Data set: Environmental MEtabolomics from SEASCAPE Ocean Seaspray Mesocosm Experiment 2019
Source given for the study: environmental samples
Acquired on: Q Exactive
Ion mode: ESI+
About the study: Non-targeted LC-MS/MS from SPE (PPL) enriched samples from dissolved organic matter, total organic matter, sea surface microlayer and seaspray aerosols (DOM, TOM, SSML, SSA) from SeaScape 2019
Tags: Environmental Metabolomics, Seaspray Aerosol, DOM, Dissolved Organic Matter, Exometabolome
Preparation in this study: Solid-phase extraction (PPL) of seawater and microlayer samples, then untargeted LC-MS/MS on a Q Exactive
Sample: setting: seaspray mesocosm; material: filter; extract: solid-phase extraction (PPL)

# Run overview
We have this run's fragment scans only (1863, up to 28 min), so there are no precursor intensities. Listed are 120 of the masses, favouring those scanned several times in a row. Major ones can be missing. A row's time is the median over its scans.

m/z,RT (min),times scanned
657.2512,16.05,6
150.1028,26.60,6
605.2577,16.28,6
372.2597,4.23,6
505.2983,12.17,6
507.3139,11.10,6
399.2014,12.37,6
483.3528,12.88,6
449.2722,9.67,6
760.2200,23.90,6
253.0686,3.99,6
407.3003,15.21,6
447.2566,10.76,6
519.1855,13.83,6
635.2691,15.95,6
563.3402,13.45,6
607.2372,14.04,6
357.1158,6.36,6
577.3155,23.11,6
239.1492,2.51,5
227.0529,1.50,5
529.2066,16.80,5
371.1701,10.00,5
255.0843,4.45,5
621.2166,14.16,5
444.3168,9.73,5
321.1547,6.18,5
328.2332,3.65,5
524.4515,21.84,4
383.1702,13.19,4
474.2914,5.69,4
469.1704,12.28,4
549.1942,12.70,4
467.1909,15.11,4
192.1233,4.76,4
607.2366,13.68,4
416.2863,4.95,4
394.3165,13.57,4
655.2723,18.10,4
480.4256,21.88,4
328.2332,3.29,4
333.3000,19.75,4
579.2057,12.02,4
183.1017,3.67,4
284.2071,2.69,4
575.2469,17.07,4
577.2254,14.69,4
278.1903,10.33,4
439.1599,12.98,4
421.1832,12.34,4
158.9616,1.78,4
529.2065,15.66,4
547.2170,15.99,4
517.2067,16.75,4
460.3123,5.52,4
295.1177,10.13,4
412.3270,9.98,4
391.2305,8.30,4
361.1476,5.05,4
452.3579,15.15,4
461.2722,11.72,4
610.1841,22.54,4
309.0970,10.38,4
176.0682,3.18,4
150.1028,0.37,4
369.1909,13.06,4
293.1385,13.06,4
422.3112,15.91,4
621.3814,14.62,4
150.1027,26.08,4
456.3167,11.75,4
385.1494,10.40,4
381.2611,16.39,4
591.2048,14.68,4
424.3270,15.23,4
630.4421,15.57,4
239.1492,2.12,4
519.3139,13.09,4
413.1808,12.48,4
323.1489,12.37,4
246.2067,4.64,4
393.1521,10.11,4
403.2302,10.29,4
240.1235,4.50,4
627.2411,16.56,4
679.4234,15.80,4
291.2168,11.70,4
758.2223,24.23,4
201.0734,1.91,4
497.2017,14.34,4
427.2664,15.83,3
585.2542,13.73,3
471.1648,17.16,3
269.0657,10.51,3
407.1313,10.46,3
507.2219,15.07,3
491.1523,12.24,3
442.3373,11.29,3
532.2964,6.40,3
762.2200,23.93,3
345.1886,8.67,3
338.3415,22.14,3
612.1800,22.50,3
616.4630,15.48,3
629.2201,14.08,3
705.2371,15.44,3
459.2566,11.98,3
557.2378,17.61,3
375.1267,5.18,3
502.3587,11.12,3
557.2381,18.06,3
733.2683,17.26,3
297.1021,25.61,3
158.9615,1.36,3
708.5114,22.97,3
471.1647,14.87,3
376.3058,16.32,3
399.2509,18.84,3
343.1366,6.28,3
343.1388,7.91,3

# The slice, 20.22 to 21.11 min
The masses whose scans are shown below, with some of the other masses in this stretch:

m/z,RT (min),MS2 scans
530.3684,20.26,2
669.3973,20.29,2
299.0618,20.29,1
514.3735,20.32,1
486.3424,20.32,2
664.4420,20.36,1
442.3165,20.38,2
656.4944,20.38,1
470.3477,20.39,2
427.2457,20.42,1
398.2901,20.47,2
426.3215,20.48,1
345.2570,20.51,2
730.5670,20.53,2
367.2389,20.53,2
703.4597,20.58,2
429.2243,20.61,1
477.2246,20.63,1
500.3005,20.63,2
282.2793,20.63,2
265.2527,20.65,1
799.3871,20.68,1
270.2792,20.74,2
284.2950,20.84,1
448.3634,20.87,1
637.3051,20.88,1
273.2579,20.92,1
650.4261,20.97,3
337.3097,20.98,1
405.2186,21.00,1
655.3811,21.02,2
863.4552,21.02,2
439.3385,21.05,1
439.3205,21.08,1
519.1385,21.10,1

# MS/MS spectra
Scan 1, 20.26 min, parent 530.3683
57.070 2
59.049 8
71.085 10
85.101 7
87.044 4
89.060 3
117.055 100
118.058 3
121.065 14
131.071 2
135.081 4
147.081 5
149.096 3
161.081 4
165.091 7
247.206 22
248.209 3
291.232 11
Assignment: Tentatively CCCCCCCCCc1ccc(OCCOCCOCCOCCOCCOCC(=O)OC)cc1 or a related isomer (C28H48O8, [M+NH4]+). Estimated probability 0.51.
Peaks: m/z 291.232 C19H31O2+; m/z 247.206 C17H27O+; m/z 165.091 C10H13O2+; m/z 161.081 C7H13O4+; m/z 147.081 C10H11O+; m/z 121.065 C8H9O+; m/z 117.055 C5H9O3+; m/z 87.044 C4H7O2+; m/z 85.101 C6H13+; m/z 71.085 C5H11+; m/z 59.049 C3H7O+
Ranked candidates for C28H48O8 [M+NH4]+: CCCCCCCCCc1ccc(OCCOCCOCCOCCOCCOCC(=O)OC)cc1 27%; CCCCCCC(C)(C)c1ccc(OCCOCCOCCOCCOCCOCC(=O)OC)cc1 (in silico) 9%; other 64%

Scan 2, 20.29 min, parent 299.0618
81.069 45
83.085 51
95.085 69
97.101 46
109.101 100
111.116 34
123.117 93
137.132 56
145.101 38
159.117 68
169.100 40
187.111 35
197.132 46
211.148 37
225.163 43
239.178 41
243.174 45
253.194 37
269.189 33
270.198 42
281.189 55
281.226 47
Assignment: Fragments with one fitting formula: 97.101 C7H13+, 95.085 C7H11+, 83.085 C6H11+, 81.069 C6H9+.

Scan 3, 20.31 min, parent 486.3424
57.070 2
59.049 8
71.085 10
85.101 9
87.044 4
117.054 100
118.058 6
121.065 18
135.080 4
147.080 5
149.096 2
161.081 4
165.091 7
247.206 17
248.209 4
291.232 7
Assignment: Tentatively CCCCCCCCCc1ccc(OCCOCCOCCOCCOCC(=O)OC)cc1 or a related isomer (C26H44O7, [M+NH4]+). Estimated probability 0.52.
Peaks: m/z 291.232 C19H31O2+; m/z 247.206 C17H27O+; m/z 165.091 C10H13O2+; m/z 147.080 C10H11O+; m/z 135.080 C9H11O+; m/z 121.065 C8H9O+; m/z 117.054 C5H9O3+; m/z 85.101 C6H13+; m/z 71.085 C5H11+; m/z 59.049 C3H7O+
Ranked candidates for C26H44O7 [M+NH4]+: CCCCCCCCCc1ccc(OCCOCCOCCOCCOCC(=O)OC)cc1 27%; other 73%

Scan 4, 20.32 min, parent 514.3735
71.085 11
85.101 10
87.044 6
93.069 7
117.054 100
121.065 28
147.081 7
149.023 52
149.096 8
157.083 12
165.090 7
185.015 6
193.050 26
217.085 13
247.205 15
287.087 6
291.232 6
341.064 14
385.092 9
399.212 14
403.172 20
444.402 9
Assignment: C28H52NO7+; most likely C28H48O7 as [M+NH4]+. No structure assigned. A better scan would help confirm this. Estimated probability 0.85.
Peaks: m/z 291.232 C19H31O2+; m/z 247.205 C17H27O+; m/z 217.085 C13H13O3+; m/z 193.050 C10H9O4+; m/z 165.090 C10H13O2+; m/z 149.096 C10H13O+; m/z 149.023 C8H5O3+; m/z 147.081 C10H11O+; m/z 121.065 C8H9O+; m/z 117.054 C5H9O3+; m/z 93.069 C7H9+; m/z 87.044 C4H7O2+; m/z 85.101 C6H13+; m/z 71.085 C5H11+
Ranked candidates for C28H48O7 [M+NH4]+: CCCCCCCCCc1ccc(OCCOCCOCCOCCOCCC(=O)OCC)cc1 33%; other 67%

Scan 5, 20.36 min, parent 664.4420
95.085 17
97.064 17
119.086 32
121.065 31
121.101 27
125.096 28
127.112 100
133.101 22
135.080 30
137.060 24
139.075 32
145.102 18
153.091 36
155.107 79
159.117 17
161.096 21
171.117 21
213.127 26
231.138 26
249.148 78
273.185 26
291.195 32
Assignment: C37H62NO9+; most likely C37H58O9 as [M+NH4]+. No structure assigned. Estimated probability 0.83.
Peaks: m/z 291.195 C18H27O3+; m/z 273.185 C18H25O2+; m/z 249.148 C15H21O3+; m/z 231.138 C15H19O2+; m/z 213.127 C15H17O+; m/z 171.117 C13H15+; m/z 161.096 C11H13O+; m/z 159.117 C12H15+; m/z 155.107 C9H15O2+; m/z 153.091 C9H13O2+; m/z 145.102 C11H13+; m/z 139.075 C8H11O2+; m/z 137.060 C8H9O2+; m/z 135.080 C9H11O+; m/z 133.101 C10H13+; m/z 127.112 C8H15O+; m/z 125.096 C8H13O+; m/z 121.101 C9H13+; m/z 121.065 C8H9O+; m/z 119.086 C9H11+; m/z 97.064 C6H9O+; m/z 95.085 C7H11+

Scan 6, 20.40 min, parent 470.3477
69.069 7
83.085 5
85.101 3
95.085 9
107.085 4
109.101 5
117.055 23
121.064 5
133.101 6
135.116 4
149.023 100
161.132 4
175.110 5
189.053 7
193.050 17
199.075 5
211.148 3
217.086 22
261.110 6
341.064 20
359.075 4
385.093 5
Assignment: C26H48NO6+; most likely C26H44O6 as [M+NH4]+. No structure assigned. Estimated probability 0.86.
Peaks: m/z 217.086 C13H13O3+; m/z 199.075 C13H11O2+; m/z 193.050 C10H9O4+; m/z 161.132 C12H17+; m/z 149.023 C8H5O3+; m/z 135.116 C10H15+; m/z 133.101 C10H13+; m/z 121.064 C8H9O+; m/z 117.055 C5H9O3+; m/z 109.101 C8H13+; m/z 107.085 C8H11+; m/z 95.085 C7H11+; m/z 83.085 C6H11+; m/z 69.069 C5H9+

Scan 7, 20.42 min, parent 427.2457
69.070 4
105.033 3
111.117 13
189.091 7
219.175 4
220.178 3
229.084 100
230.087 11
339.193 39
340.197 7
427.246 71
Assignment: Ion formula probably C24H36NaO5+. A better scan would help confirm this. Estimated probability 0.89.
Peaks: m/z 427.246 C24H36NaO5+ precursor; m/z 339.193 C20H28NaO3+ loss of C4H8O2; m/z 229.084 C12H14NaO3+; m/z 189.091 C12H13O2+; m/z 111.117 C8H15+; m/z 69.070 C5H9+

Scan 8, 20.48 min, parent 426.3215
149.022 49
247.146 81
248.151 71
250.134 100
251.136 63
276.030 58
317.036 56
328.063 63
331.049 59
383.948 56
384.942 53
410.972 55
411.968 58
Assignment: Ion formula probably C24H44NO5+. A better scan would help confirm this.

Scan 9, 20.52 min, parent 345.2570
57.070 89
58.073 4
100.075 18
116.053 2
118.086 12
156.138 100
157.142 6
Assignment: Tentative formulas, best first: C18H37N2O2S+ 0.21. Fragments with one fitting formula: 156.138 C9H18NO+, 118.086 C5H12NO2+, 100.075 C5H10NO+, 57.070 C4H9+.

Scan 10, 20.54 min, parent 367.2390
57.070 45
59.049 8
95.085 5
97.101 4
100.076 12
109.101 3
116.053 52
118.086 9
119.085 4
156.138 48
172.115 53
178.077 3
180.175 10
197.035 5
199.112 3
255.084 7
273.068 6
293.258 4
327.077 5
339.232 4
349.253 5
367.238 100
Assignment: Fragments with one fitting formula: 156.138 C9H18NO+, 119.085 C9H11+, 118.086 C5H12NO2+, 109.101 C8H13+, 100.076 C5H10NO+, 97.101 C7H13+, 95.085 C7H11+, 59.049 C3H7O+, 57.070 C4H9+.

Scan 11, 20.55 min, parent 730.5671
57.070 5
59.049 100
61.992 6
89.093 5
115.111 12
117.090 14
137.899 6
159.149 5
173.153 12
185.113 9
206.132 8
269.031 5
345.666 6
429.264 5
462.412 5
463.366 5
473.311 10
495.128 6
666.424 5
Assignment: Ion formula probably C37H80NO12+. This ion alone may not settle the call. Estimated probability 0.65.
Peaks: m/z 117.090 C6H13O2+; m/z 115.111 C7H15O+; m/z 59.049 C3H7O+; m/z 57.070 C4H9+

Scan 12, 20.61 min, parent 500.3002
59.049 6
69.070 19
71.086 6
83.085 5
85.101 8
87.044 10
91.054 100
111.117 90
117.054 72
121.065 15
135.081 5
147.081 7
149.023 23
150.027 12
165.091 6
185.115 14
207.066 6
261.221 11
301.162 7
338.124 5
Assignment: Ion formula probably C29H42NO6+. Estimated probability 0.57.
Peaks: m/z 261.221 C18H29O+; m/z 165.091 C10H13O2+; m/z 149.023 C8H5O3+; m/z 147.081 C10H11O+; m/z 135.081 C9H11O+; m/z 121.065 C8H9O+; m/z 117.054 C5H9O3+; m/z 111.117 C8H15+; m/z 91.054 C7H7+; m/z 87.044 C4H7O2+; m/z 85.101 C6H13+; m/z 83.085 C6H11+; m/z 71.086 C5H11+; m/z 69.070 C5H9+; m/z 59.049 C3H7O+

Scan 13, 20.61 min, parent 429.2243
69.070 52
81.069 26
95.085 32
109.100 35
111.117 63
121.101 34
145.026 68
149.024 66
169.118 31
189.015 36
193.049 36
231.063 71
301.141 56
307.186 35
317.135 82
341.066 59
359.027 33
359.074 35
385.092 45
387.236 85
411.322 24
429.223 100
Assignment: Ion formula probably C23H34NaO6+. Estimated probability 0.60.
Peaks: m/z 429.223 C23H34NaO6+ precursor; m/z 301.141 C16H22NaO4+; m/z 231.063 C11H12NaO4+; m/z 193.049 C10H9O4+; m/z 189.015 C8H6NaO4+; m/z 149.024 C8H5O3+; m/z 145.026 C7H6NaO2+; m/z 121.101 C9H13+; m/z 111.117 C8H15+; m/z 109.100 C8H13+; m/z 95.085 C7H11+; m/z 81.069 C6H9+; m/z 69.070 C5H9+

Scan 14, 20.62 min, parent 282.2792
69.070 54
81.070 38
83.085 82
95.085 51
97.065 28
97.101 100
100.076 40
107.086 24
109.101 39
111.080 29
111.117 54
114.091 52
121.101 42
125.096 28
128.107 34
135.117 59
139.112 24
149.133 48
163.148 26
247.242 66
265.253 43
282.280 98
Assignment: Tentatively the lipid FA 18:1 amide (C18H35NO, [M+H]+). Estimated probability 0.52.
Peaks: m/z 282.280 C18H36NO+ precursor; m/z 265.253 C18H33O+ loss of NH3; m/z 247.242 C18H31+ loss of H2O + NH3; m/z 149.133 C11H17+; m/z 139.112 C9H15O+; m/z 135.117 C10H15+; m/z 128.107 C7H14NO+; m/z 125.096 C8H13O+; m/z 121.101 C9H13+; m/z 114.091 C6H12NO+; m/z 111.117 C8H15+; m/z 111.080 C7H11O+; m/z 109.101 C8H13+; m/z 107.086 C8H11+; m/z 100.076 C5H10NO+; m/z 97.101 C7H13+; m/z 97.065 C6H9O+; m/z 95.085 C7H11+; m/z 83.085 C6H11+; m/z 81.070 C6H9+; m/z 69.070 C5H9+

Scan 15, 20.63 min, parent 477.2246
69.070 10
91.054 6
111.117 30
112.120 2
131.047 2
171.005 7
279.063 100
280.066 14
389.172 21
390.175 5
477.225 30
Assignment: Tentatively CC(C)C(=O)OCC(C)(C)C(OC(=O)c1ccccc1C(=O)OCc1ccccc1)C(C)C or a related isomer (C27H34O6, [M+Na]+). Estimated probability 0.56. Likely class: Benzene and substituted derivatives.
Peaks: m/z 477.225 C27H34NaO6+ precursor; m/z 389.172 C23H26NaO4+ loss of C4H8O2; m/z 279.063 C15H12NaO4+; m/z 111.117 C8H15+; m/z 91.054 C7H7+; m/z 69.070 C5H9+

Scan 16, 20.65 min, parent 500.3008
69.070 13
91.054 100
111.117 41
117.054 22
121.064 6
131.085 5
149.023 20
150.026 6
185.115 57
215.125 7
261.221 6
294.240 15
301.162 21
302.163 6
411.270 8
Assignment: Ion formula probably C29H42NO6+. Estimated probability 0.57.
Peaks: m/z 261.221 C18H29O+; m/z 149.023 C8H5O3+; m/z 131.085 C10H11+; m/z 121.064 C8H9O+; m/z 117.054 C5H9O3+; m/z 111.117 C8H15+; m/z 91.054 C7H7+; m/z 69.070 C5H9+

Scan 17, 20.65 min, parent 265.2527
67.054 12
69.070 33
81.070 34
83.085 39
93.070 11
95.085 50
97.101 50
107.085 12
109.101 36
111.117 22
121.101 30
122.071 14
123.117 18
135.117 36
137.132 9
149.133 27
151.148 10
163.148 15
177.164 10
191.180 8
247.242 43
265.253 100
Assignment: Comes out with scan 14, and together they fit one molecule, C18H35NO, as [M+H]+ there and [M+H-NH3]+ here. So this ion is probably C18H33O+.
Peaks: m/z 265.253 C18H33O+ precursor; m/z 247.242 C18H31+ loss of H2O; m/z 191.180 C14H23+ loss of C4H10O; m/z 177.164 C13H21+ loss of C5H12O; m/z 163.148 C12H19+; m/z 151.148 C11H19+; m/z 149.133 C11H17+; m/z 137.132 C10H17+; m/z 135.117 C10H15+; m/z 123.117 C9H15+; m/z 121.101 C9H13+; m/z 111.117 C8H15+; m/z 109.101 C8H13+; m/z 107.085 C8H11+; m/z 97.101 C7H13+; m/z 95.085 C7H11+; m/z 93.070 C7H9+; m/z 83.085 C6H11+; m/z 81.070 C6H9+; m/z 69.070 C5H9+; m/z 67.054 C5H7+

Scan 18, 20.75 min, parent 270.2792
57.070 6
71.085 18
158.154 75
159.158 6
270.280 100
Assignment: C17H36NO+; most likely C17H35NO as [M+H]+. No structure assigned. Estimated probability 0.96.
Peaks: m/z 270.280 C17H36NO+ precursor; m/z 158.154 C9H20NO+; m/z 71.085 C5H11+; m/z 57.070 C4H9+
Ranked candidates for C17H35NO [M+H]+: N,N-bis(2-ethylhexyl)formamide, CCCCC(CC)CN(C=O)CC(CC)CCCC 28%; N,N-dioctylformamide, CCCCCCCCN(C=O)CCCCCCCC 6%; N-octylnonanamide, CCCCCCCCNC(=O)CCCCCCCC 4%; other 62%

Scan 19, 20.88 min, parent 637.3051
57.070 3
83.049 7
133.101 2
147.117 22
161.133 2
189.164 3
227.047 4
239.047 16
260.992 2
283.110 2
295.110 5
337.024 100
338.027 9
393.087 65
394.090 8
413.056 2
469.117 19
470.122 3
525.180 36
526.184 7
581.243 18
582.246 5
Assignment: Ion formula probably C33H51O8P2+. Estimated probability 0.58.
Peaks: m/z 581.243 C29H43O8P2+ loss of C4H8; m/z 525.180 C25H35O8P2+; m/z 469.117 C21H27O8P2+; m/z 393.087 C15H23O8P2+; m/z 337.024 C11H15O8P2+; m/z 295.110 C15H20O4P+; m/z 239.047 C11H12O4P+; m/z 147.117 C11H15+; m/z 83.049 C5H7O+
Ranked candidates for C33H50O8P2 [M+H]+: CC(C)(C)c1ccc(OP2(=O)OCC3(CO2)COP(=O)(Oc2ccc(C(C)(C)C)cc2C(C)(C)C)OC3)c(C(C)(C)C)c1 47%; other 53%

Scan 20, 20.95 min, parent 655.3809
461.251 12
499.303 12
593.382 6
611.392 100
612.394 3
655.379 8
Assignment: Ion formula probably C36H56NaO9+. Estimated probability 0.79.
Peaks: m/z 655.379 C36H56NaO9+ precursor; m/z 611.392 C35H56NaO7+ loss of CO2; m/z 593.382 C35H54NaO6+ loss of CH2O3; m/z 499.303 C28H44NaO6+; m/z 461.251 C24H38NaO7+

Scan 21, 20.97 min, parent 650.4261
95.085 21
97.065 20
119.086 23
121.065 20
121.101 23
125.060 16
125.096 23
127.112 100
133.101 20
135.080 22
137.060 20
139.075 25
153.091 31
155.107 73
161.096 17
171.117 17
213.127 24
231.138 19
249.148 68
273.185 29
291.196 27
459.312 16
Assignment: C36H60NO9+; most likely C36H56O9 as [M+NH4]+. No structure assigned. Estimated probability 0.95.
Peaks: m/z 291.196 C18H27O3+; m/z 273.185 C18H25O2+; m/z 249.148 C15H21O3+; m/z 231.138 C15H19O2+; m/z 213.127 C15H17O+; m/z 171.117 C13H15+; m/z 161.096 C11H13O+; m/z 155.107 C9H15O2+; m/z 153.091 C9H13O2+; m/z 139.075 C8H11O2+; m/z 137.060 C8H9O2+; m/z 135.080 C9H11O+; m/z 133.101 C10H13+; m/z 127.112 C8H15O+; m/z 125.096 C8H13O+; m/z 125.060 C7H9O2+; m/z 121.101 C9H13+; m/z 121.065 C8H9O+; m/z 119.086 C9H11+; m/z 97.065 C6H9O+; m/z 95.085 C7H11+

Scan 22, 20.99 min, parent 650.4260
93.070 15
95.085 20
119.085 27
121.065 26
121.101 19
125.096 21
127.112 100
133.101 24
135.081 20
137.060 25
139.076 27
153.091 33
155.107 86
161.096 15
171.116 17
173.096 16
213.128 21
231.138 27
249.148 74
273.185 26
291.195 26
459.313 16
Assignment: C36H60NO9+; most likely C36H56O9 as [M+NH4]+. No structure assigned. Estimated probability 0.94.
Peaks: m/z 291.195 C18H27O3+; m/z 273.185 C18H25O2+; m/z 249.148 C15H21O3+; m/z 231.138 C15H19O2+; m/z 213.128 C15H17O+; m/z 173.096 C12H13O+; m/z 171.116 C13H15+; m/z 161.096 C11H13O+; m/z 155.107 C9H15O2+; m/z 153.091 C9H13O2+; m/z 139.076 C8H11O2+; m/z 137.060 C8H9O2+; m/z 135.081 C9H11O+; m/z 133.101 C10H13+; m/z 127.112 C8H15O+; m/z 125.096 C8H13O+; m/z 121.101 C9H13+; m/z 121.065 C8H9O+; m/z 119.085 C9H11+; m/z 95.085 C7H11+; m/z 93.070 C7H9+

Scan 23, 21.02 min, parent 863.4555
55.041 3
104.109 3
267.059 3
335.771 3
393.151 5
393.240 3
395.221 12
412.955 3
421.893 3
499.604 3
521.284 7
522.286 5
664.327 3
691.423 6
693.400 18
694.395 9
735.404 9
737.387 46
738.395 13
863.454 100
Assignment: C47H68NaO13+; most likely C47H68O13 as [M+Na]+. No structure assigned. This ion alone may not settle the call. Estimated probability 0.87.
Peaks: m/z 863.454 C47H68NaO13+ precursor; m/z 693.400 C41H57O9+; m/z 395.221 C25H31O4+; m/z 393.240 C24H34NaO3+; m/z 393.151 C18H26NaO8+

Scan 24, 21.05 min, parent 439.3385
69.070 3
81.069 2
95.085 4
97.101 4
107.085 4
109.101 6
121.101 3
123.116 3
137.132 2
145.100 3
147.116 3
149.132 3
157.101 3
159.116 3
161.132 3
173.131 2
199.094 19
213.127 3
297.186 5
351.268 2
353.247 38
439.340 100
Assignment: Fragments with one fitting formula: 157.101 C12H13+, 121.101 C9H13+, 109.101 C8H13+, 107.085 C8H11+, 97.101 C7H13+, 95.085 C7H11+, 69.070 C5H9+.

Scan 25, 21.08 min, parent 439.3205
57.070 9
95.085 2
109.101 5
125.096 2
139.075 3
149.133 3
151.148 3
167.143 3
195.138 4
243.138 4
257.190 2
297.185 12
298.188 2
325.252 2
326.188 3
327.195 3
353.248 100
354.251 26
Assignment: The ion is C29H43O3+. Estimated probability 0.97.
Peaks: m/z 353.248 C24H33O2+ loss of C5H10O; m/z 297.185 C20H25O2+; m/z 109.101 C8H13+; m/z 57.070 C4H9+

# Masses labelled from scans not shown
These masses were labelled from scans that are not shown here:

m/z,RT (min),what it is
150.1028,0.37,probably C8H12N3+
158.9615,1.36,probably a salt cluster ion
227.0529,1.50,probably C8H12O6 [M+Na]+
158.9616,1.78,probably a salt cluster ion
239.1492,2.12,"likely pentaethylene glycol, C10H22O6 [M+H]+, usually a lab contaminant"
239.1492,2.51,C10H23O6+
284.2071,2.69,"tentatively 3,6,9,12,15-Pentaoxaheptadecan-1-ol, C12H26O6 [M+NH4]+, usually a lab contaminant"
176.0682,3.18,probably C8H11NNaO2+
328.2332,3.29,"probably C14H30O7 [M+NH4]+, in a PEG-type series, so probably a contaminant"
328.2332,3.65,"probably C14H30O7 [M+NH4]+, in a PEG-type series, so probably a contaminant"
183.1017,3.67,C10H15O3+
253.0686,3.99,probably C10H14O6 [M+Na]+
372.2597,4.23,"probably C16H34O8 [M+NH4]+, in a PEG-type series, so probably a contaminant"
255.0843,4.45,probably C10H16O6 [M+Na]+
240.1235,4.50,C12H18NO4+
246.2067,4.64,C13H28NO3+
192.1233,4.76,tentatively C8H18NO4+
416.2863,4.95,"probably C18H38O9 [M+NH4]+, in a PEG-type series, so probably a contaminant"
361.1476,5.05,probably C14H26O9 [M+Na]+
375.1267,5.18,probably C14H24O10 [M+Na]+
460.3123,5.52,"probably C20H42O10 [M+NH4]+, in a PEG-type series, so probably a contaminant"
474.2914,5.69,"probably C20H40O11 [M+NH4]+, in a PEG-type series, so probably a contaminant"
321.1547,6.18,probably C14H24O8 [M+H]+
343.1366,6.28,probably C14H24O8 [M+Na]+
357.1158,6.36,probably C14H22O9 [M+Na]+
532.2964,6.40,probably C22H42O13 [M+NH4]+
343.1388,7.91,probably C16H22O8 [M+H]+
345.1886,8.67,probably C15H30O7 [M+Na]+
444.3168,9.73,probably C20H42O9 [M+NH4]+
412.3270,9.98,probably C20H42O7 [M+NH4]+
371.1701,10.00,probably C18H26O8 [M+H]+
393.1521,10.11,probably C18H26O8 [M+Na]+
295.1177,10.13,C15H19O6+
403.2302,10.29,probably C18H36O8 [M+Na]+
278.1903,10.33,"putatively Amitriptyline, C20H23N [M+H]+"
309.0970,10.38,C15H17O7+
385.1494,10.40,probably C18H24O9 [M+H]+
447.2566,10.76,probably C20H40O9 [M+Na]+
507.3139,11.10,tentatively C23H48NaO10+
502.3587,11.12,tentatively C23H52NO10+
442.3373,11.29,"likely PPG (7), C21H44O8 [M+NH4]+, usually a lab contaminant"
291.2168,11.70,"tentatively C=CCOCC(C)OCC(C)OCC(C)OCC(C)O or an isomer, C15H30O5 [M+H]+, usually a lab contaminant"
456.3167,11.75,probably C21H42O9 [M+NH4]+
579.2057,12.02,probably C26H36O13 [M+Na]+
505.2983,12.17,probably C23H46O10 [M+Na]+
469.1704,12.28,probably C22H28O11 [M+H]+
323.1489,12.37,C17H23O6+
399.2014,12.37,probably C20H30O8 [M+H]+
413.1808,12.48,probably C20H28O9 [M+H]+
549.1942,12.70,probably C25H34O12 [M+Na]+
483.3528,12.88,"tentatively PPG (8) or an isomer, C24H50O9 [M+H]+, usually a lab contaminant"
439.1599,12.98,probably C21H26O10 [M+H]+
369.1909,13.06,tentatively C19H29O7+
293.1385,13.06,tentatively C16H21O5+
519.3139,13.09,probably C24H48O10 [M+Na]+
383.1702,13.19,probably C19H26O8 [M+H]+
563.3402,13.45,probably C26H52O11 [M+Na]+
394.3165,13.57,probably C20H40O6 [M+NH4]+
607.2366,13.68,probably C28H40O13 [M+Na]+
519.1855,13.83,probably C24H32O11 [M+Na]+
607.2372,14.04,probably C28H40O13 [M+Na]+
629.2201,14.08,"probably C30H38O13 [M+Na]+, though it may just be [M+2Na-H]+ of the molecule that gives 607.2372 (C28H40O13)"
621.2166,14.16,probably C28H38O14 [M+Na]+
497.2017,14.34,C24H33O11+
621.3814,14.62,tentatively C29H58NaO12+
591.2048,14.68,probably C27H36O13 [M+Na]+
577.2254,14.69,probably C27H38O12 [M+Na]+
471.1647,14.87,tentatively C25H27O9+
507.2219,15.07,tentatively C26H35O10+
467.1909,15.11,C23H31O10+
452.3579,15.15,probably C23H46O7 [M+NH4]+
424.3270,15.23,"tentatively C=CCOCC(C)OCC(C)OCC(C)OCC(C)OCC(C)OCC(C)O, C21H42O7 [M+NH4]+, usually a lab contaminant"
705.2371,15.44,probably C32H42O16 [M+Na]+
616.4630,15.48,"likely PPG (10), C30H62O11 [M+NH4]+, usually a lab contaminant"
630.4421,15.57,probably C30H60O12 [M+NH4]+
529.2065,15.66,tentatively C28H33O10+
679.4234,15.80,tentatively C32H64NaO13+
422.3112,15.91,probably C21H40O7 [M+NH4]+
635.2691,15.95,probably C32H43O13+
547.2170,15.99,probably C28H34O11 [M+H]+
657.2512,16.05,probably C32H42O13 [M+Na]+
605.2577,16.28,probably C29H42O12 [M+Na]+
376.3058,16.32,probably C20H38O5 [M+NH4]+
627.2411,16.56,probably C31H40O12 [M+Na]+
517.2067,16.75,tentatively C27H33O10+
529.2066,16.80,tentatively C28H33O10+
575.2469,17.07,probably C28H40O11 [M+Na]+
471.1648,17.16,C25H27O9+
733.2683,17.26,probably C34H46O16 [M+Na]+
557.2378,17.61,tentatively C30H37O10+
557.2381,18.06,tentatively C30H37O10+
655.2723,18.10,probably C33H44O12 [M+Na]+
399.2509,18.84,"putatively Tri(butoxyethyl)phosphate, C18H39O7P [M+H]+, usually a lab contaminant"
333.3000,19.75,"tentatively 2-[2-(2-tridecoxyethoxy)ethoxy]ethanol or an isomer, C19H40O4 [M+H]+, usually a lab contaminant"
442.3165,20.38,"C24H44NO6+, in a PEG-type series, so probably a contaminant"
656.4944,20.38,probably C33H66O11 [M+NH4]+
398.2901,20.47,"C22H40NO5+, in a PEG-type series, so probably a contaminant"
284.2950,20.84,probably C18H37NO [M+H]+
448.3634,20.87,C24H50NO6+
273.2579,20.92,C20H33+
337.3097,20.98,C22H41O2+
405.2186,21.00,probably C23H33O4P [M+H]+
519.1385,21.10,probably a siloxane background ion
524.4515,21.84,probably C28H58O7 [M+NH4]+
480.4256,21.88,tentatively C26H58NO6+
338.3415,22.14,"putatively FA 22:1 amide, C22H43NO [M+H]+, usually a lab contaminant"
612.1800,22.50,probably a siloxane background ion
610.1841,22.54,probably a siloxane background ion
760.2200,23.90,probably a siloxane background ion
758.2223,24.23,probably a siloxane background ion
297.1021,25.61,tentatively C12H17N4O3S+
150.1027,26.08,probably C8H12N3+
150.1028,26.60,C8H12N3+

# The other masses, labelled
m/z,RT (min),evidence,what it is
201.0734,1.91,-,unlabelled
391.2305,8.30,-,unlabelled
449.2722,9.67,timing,probably [M+Na]+ of the molecule that gives 444.3168 (C20H42O9)
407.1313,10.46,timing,probably [M+Na]+ of the molecule that gives 385.1494 (C18H24O9)
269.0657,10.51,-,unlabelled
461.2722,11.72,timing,probably [M+Na]+ of the molecule that gives 456.3167 (C21H42O9)
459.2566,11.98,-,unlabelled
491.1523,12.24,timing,probably [M+Na]+ of the molecule that gives 469.1704 (C22H28O11)
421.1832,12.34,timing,probably [M+Na]+ of the molecule that gives 399.2014 (C20H30O8)
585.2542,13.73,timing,probably [M+H]+ of the molecule that gives 607.2366 (C28H40O13)
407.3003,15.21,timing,"probably [M+H]+ of the molecule that gives 424.3270 (tentatively C=CCOCC(C)OCC(C)OCC(C)OCC(C)OCC(C)OCC(C)O), usually a lab contaminant"
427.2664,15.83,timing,probably [M+Na]+ of the molecule that gives 422.3112 (C21H40O7)
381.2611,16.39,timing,probably [M+Na]+ of the molecule that gives 376.3058 (C20H38O5)
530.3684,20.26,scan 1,"tentatively CCCCCCCCCc1ccc(OCCOCCOCCOCCOCCOCC(=O)OC)cc1 or an isomer, C28H48O8 [M+NH4]+, usually a lab contaminant"
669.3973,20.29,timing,probably [M+Na]+ of the molecule that gives 664.4420 (C37H58O9)
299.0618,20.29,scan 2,unlabelled
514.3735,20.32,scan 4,probably C28H48O7 [M+NH4]+
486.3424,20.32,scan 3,"tentatively CCCCCCCCCc1ccc(OCCOCCOCCOCCOCC(=O)OC)cc1 or an isomer, C26H44O7 [M+NH4]+, usually a lab contaminant"
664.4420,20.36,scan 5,probably C37H58O9 [M+NH4]+
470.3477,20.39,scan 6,probably C26H44O6 [M+NH4]+
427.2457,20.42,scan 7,tentatively C24H36NaO5+
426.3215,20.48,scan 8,tentatively C24H44NO5+
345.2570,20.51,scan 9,unlabelled
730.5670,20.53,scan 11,tentatively C37H80NO12+
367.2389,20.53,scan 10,unlabelled
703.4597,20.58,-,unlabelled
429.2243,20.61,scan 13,tentatively C23H34NaO6+
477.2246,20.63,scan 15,"tentatively CC(C)C(=O)OCC(C)(C)C(OC(=O)c1ccccc1C(=O)OCc1ccccc1)C(C)C or an isomer, C27H34O6 [M+Na]+, usually a lab contaminant"
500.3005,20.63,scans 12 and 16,tentatively C29H42NO6+
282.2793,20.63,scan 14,"tentatively FA 18:1 amide, C18H35NO [M+H]+, usually a lab contaminant"
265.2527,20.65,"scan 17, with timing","probably [M+H-NH3]+ of the molecule that gives 282.2793 (tentatively FA 18:1 amide), usually a lab contaminant"
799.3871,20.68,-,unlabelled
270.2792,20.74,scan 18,probably C17H35NO [M+H]+
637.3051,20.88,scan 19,tentatively C33H51O8P2+
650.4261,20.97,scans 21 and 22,probably C36H56O9 [M+NH4]+
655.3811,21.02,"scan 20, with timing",probably [M+Na]+ of the molecule that gives 650.4261 (C36H56O9)
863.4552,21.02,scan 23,probably C47H68O13 [M+Na]+
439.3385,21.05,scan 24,unlabelled
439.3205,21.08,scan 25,C29H43O3+
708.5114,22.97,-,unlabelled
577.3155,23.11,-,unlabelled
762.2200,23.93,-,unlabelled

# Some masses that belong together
- At 9.73 min, 2 masses probably come from one molecule, C20H42O9: 444.3168 [M+NH4]+ and 449.2722 [M+Na]+.
- At 10.40 min, 2 masses probably come from one molecule, C18H24O9: 385.1494 [M+H]+ and 407.1313 [M+Na]+.
- At 11.75 min, 2 masses probably come from one molecule, C21H42O9: 456.3167 [M+NH4]+ and 461.2722 [M+Na]+.
- At 12.28 min, 2 masses probably come from one molecule, C22H28O11: 469.1704 [M+H]+ and 491.1523 [M+Na]+.
- At 12.37 min, 2 masses probably come from one molecule, C20H30O8: 399.2014 [M+H]+ and 421.1832 [M+Na]+.
- At 13.68 min, 2 masses probably come from one molecule, C28H40O13: 607.2366 [M+Na]+ and 585.2542 [M+H]+.
- At 15.23 min, 2 masses probably come from one molecule, tentatively C=CCOCC(C)OCC(C)OCC(C)OCC(C)OCC(C)OCC(C)O (C21H42O7), usually a lab contaminant: 424.3270 [M+NH4]+ and 407.3003 [M+H]+.
- At 15.91 min, 2 masses probably come from one molecule, C21H40O7: 422.3112 [M+NH4]+ and 427.2664 [M+Na]+.
- At 16.32 min, 2 masses probably come from one molecule, C20H38O5: 376.3058 [M+NH4]+ and 381.2611 [M+Na]+.
- At 20.36 min, 2 masses probably come from one molecule, C37H58O9: 664.4420 [M+NH4]+ and 669.3973 [M+Na]+.
- At 20.63 min, 2 masses probably come from one molecule, tentatively FA 18:1 amide (C18H35NO), usually a lab contaminant: 282.2793 [M+H]+ and 265.2527 [M+H-NH3]+.
- At 20.97 min, 2 masses probably come from one molecule, C36H56O9: 650.4261 [M+NH4]+ and 655.3811 [M+Na]+.